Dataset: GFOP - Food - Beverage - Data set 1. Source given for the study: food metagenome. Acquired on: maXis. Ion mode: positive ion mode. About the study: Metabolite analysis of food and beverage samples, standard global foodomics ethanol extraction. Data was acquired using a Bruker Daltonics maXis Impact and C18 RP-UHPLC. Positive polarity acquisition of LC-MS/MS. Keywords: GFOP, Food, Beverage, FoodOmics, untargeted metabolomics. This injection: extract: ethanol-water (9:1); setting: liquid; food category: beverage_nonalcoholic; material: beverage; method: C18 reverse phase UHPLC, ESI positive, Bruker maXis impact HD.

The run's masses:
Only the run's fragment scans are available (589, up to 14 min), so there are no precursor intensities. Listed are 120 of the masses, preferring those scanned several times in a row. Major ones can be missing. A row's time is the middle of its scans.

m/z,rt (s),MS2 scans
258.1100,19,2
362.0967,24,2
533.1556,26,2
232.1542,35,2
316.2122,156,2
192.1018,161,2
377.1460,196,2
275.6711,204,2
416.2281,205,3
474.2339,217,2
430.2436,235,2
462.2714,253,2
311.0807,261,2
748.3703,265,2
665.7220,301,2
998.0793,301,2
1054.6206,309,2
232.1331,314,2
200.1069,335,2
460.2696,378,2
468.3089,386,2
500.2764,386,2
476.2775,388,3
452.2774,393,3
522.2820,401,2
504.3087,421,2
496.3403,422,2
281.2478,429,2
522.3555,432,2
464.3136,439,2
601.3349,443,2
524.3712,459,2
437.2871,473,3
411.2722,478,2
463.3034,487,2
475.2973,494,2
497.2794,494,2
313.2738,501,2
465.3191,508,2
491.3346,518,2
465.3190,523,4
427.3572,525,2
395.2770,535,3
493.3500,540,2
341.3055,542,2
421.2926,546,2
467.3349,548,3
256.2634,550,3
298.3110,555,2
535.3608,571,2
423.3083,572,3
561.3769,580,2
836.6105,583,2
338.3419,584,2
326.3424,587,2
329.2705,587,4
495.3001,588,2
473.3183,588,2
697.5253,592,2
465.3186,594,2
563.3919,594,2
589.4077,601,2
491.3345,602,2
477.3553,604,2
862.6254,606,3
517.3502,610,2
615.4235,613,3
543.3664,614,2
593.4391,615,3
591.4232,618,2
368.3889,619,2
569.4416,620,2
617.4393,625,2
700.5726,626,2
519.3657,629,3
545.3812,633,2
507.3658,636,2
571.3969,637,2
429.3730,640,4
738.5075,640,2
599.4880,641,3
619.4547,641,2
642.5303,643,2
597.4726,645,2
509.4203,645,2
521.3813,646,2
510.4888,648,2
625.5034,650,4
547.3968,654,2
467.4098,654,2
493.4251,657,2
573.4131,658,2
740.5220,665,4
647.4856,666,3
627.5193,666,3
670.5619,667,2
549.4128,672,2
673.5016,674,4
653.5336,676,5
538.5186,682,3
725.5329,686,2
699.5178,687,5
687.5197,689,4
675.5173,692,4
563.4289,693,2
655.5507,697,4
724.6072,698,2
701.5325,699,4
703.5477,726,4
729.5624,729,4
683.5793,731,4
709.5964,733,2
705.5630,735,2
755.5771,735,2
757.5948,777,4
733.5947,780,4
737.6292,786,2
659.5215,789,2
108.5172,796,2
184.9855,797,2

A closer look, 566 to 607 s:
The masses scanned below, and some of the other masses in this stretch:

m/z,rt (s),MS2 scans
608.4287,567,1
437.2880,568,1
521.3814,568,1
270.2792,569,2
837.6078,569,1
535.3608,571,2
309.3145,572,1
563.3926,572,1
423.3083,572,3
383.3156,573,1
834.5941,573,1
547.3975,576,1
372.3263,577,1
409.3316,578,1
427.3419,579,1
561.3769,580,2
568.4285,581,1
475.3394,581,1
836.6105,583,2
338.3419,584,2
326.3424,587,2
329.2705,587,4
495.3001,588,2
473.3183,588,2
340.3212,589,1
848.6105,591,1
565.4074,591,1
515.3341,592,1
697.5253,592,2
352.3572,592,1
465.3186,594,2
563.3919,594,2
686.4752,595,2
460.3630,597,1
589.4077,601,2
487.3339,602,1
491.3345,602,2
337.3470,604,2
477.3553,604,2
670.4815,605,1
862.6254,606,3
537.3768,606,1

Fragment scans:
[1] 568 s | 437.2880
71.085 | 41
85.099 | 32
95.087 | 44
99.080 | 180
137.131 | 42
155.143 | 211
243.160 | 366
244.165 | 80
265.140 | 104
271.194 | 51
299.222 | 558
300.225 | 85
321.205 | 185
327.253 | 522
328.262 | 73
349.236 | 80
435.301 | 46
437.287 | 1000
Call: Ion formula C23H42NaO6+; adduct and structure open.

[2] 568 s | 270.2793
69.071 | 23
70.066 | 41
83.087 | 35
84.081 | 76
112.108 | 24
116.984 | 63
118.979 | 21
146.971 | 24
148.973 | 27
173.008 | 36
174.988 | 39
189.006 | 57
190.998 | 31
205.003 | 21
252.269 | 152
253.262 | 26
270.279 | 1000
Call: Ion formula C17H36NO+; adduct and structure open.

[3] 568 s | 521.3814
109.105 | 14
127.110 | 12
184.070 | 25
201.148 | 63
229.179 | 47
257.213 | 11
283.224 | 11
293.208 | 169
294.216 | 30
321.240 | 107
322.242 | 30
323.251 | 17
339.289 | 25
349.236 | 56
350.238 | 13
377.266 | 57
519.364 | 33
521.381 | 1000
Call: Best ion formula, uncertain: C29H54NaO6+.
Peak assignments:
- 201.148 C11H21O3+
- 229.179 C13H25O3+
- 283.224 C15H32NaO3+
- 293.208 C16H30NaO3+
- 321.240 C18H34NaO3+
- 339.289 C21H39O3+
- 377.266 C21H38NaO4+
- 521.381 precursor

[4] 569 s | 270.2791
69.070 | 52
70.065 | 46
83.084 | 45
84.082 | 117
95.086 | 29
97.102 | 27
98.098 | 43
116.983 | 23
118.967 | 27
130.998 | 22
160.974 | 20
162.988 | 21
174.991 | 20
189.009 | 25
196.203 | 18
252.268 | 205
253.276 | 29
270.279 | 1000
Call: Ion formula C17H36NO+; adduct and structure open. This scan alone may not settle the call.
Peak assignments:
- 69.070 C5H9+
- 70.065 C4H8N+
- 83.084 C6H11+
- 95.086 C7H11+
- 252.268 C17H34N+ (H2O lost)
- 270.279 precursor

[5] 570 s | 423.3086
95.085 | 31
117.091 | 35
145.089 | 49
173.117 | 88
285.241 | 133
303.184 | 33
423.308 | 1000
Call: Best ion formula, uncertain: C23H44NaO5+. This scan alone may not settle the call.

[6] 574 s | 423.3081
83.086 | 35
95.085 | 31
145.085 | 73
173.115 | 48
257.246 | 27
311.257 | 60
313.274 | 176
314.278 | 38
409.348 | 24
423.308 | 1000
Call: Best ion formula, uncertain: C23H44NaO5+.
Peak assignments:
- 83.086 C6H11+
- 95.085 C7H11+
- 145.085 C7H13O3+
- 257.246 C16H33O2+
- 311.257 C19H35O3+
- 313.274 C19H37O3+
- 423.308 precursor

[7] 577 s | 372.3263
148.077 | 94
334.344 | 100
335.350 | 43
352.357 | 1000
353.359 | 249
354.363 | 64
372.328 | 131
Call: Ion formula C25H42NO+; adduct and structure open. This scan alone may not settle the call. Some main peaks are unassigned, so the spectrum may be mixed.

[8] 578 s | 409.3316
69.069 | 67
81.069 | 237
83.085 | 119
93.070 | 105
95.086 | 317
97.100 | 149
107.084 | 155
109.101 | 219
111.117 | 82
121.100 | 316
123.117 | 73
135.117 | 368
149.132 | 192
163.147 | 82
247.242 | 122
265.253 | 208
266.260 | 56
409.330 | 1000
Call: Best ion formula, uncertain: C25H45O4+.
Peak assignments:
- 69.069 C5H9+
- 83.085 C6H11+
- 93.070 C7H9+
- 95.086 C7H11+
- 97.100 C7H13+
- 109.101 C8H13+
- 111.117 C8H15+
- 121.100 C9H13+
- 123.117 C9H15+
- 135.117 C10H15+
- 149.132 C11H17+
- 163.147 C12H19+
- 247.242 C18H31+
- 409.330 precursor

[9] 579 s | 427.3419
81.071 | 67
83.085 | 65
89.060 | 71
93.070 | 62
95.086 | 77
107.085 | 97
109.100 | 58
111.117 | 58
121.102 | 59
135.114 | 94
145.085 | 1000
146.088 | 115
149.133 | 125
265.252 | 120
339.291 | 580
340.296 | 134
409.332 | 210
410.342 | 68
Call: Best ion formula, uncertain: C25H47O5+.

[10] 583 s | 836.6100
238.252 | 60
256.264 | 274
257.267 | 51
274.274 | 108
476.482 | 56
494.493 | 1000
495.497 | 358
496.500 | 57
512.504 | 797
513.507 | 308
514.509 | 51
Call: Probably Hex2Cer 32:0;O2, C44H85NO13, as [M+H]+.
Peak assignments:
- 238.252 C16H32N+
- 256.264 C16H34NO+
- 274.274 C16H36NO2+
- 476.482 C32H62NO+
- 494.493 C32H64NO2+
- 512.504 C32H66NO3+

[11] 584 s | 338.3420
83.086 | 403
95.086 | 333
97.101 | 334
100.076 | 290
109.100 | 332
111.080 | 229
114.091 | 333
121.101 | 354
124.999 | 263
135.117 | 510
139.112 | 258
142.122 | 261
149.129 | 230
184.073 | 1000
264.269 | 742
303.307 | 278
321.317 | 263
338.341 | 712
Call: By mass alone: 142.122 C8H16NO+, 135.117 C10H15+, 121.101 C9H13+, 114.091 C6H12NO+, 111.080 C7H11O+, 109.100 C8H13+, 97.101 C7H13+, 95.086 C7H11+.

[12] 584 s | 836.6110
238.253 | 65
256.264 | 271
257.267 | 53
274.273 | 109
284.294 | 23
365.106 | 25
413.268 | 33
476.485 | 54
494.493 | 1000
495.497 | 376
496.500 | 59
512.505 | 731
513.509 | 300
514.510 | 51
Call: Probably Hex2Cer 32:0;O2, C44H85NO13, as [M+H]+.
Peak assignments:
- 238.253 C16H32N+
- 274.273 C16H36NO2+
- 494.493 C32H64NO2+
- 512.505 C32H66NO3+

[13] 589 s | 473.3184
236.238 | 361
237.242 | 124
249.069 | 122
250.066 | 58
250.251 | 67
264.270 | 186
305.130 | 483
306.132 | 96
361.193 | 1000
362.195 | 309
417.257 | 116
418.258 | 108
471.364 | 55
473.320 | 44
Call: Ion formula C29H46O3P+; adduct and structure open. This scan alone may not settle the call.

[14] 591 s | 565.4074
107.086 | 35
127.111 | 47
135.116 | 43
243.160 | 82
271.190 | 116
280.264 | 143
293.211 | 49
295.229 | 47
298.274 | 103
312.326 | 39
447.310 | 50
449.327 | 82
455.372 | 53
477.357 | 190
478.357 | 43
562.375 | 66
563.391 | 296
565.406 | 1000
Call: By mass alone: 135.116 C10H15+, 127.111 C8H15O+, 107.086 C8H11+.

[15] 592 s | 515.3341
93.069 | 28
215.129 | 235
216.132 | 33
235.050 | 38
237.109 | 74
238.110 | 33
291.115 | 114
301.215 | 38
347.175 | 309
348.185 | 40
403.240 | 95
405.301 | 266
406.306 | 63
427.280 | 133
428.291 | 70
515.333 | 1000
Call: Best ion formula, uncertain: C29H48NaO6+.

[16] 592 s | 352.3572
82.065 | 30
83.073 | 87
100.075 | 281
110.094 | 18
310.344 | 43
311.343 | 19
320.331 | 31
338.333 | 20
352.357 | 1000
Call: Best ion formula, uncertain: C23H46NO+.
Peak assignments:
- 82.065 C5H8N+
- 100.075 C5H10NO+
- 320.331 C22H42N+ (CH4O lost)
- 352.357 precursor

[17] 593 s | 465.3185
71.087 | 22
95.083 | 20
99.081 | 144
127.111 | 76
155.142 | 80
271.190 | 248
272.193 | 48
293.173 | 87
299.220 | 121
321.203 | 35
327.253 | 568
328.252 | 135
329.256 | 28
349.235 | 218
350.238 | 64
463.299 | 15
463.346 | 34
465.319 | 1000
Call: Best ion formula, uncertain: C25H46NaO6+.
Peak assignments:
- 99.081 C6H11O+
- 127.111 C8H15O+
- 155.142 C10H19O+
- 271.190 C15H27O4+
- 299.220 C17H31O4+
- 321.203 C17H30NaO4+
- 327.253 C19H35O4+
- 349.235 C19H34NaO4+
- 465.319 precursor

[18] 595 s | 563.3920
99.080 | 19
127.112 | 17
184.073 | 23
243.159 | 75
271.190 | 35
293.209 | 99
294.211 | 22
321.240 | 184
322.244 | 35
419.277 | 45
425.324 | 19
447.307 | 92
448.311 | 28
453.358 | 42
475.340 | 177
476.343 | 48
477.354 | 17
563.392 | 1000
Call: By mass alone: 127.112 C8H15O+, 99.080 C6H11O+.

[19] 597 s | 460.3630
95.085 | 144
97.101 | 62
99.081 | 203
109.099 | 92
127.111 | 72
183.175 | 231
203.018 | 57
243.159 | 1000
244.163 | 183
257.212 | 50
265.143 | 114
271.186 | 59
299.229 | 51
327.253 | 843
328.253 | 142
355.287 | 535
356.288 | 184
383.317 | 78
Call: Best ion formula, uncertain: C25H50NO6+. Likely class: Glycerolipids.
Peak assignments:
- 95.085 C7H11+
- 97.101 C7H13+
- 127.111 C8H15O+
- 183.175 C12H23O+
- 243.159 C13H23O4+
- 327.253 C19H35O4+
- 355.287 C24H37NO+•

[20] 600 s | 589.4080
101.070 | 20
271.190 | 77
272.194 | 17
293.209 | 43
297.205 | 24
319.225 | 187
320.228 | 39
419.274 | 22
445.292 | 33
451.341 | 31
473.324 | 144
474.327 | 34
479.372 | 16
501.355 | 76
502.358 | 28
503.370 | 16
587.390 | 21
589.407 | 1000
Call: Best ion formula, uncertain: C33H58NaO7+.
Peak assignments:
- 271.190 C15H27O4+
- 293.209 C16H30NaO3+
- 297.205 C17H29O4+
- 319.225 C18H32NaO3+
- 445.292 C25H42NaO5+
- 451.341 C27H47O5+
- 473.324 C27H46NaO5+
- 479.372 C29H51O5+
- 589.407 precursor

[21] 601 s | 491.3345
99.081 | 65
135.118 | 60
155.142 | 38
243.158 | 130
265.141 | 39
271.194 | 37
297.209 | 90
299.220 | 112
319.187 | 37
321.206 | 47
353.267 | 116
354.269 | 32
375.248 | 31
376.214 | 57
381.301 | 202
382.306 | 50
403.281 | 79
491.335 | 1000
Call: Ion formula C27H48NaO6+; adduct and structure open. Likely class: Glycerolipids.
Peak assignments:
- 99.081 C6H11O+
- 155.142 C10H19O+
- 243.158 C13H23O4+
- 265.141 C13H22NaO4+
- 299.220 C15H32NaO4+
- 319.187 C17H28NaO4+
- 321.206 C19H29O4+
- 353.267 C19H38NaO4+
- 403.281 C23H40NaO4+ (C4H8O2 lost)
- 491.335 precursor

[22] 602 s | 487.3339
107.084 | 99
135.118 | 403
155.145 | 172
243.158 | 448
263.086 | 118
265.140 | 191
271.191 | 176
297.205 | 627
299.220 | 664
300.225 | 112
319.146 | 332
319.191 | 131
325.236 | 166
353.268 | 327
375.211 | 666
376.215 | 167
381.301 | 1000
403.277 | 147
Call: Unknown.

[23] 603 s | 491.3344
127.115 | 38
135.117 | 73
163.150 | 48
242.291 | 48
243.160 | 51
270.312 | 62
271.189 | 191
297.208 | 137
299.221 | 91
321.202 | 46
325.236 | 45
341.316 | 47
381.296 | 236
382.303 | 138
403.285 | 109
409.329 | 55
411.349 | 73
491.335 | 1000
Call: Best ion formula, uncertain: C27H48NaO6+.
Peak assignments:
- 135.117 C10H15+
- 271.189 C15H27O4+
- 299.221 C17H31O4+
- 321.202 C17H30NaO4+
- 325.236 C19H33O4+
- 381.296 C21H42NaO4+
- 403.285 C25H39O4+
- 491.335 precursor

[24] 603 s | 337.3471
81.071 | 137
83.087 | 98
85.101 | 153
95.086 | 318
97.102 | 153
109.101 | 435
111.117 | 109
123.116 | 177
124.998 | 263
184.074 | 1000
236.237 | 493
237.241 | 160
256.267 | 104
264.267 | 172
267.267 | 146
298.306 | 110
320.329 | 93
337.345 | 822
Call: By mass alone: 109.101 C8H13+, 95.086 C7H11+, 85.101 C6H13+.

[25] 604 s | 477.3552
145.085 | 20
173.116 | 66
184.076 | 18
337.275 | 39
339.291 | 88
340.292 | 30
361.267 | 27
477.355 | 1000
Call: Best ion formula, uncertain: C27H50NaO5+.

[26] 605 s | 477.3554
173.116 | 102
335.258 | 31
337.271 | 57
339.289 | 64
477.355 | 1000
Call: Best ion formula, uncertain: C27H50NaO5+.
Peak assignments:
- 173.116 C9H17O3+
- 335.258 C21H35O3+
- 337.271 C19H38NaO3+
- 339.289 C21H39O3+
- 477.355 precursor

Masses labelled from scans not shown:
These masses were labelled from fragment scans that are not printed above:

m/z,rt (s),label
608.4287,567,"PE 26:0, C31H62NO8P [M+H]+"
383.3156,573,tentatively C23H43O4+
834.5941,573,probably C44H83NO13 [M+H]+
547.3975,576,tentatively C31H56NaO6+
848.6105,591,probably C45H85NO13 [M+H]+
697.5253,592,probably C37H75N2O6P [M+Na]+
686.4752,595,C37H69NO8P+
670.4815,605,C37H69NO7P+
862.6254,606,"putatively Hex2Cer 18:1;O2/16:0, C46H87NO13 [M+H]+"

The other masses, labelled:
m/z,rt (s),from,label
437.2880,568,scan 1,probably C23H42NaO6+
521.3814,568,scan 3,tentatively C29H54NaO6+
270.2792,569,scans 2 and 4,probably C17H36NO+
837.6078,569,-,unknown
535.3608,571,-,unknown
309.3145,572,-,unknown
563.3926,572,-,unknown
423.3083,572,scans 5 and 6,tentatively C23H44NaO5+
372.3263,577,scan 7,probably C25H42NO+ (the spectrum may be mixed)
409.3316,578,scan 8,tentatively C25H45O4+
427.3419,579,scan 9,tentatively C25H47O5+
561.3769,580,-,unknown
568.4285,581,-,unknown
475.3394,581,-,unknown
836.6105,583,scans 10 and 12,"likely Hex2Cer 32:0;O2, C44H85NO13 [M+H]+"
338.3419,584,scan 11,unknown
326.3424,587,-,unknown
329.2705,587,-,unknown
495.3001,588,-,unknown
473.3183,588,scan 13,probably C29H46O3P+
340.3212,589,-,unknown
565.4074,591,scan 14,unknown
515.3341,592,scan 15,tentatively C29H48NaO6+
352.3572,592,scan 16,tentatively C23H46NO+
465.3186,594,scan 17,tentatively C25H46NaO6+
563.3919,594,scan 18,unknown
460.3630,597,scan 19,tentatively C25H50NO6+
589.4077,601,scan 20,tentatively C33H58NaO7+
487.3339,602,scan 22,unknown
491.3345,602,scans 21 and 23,C27H48NaO6+
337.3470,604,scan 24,unknown
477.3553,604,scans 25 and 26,tentatively C27H50NaO5+
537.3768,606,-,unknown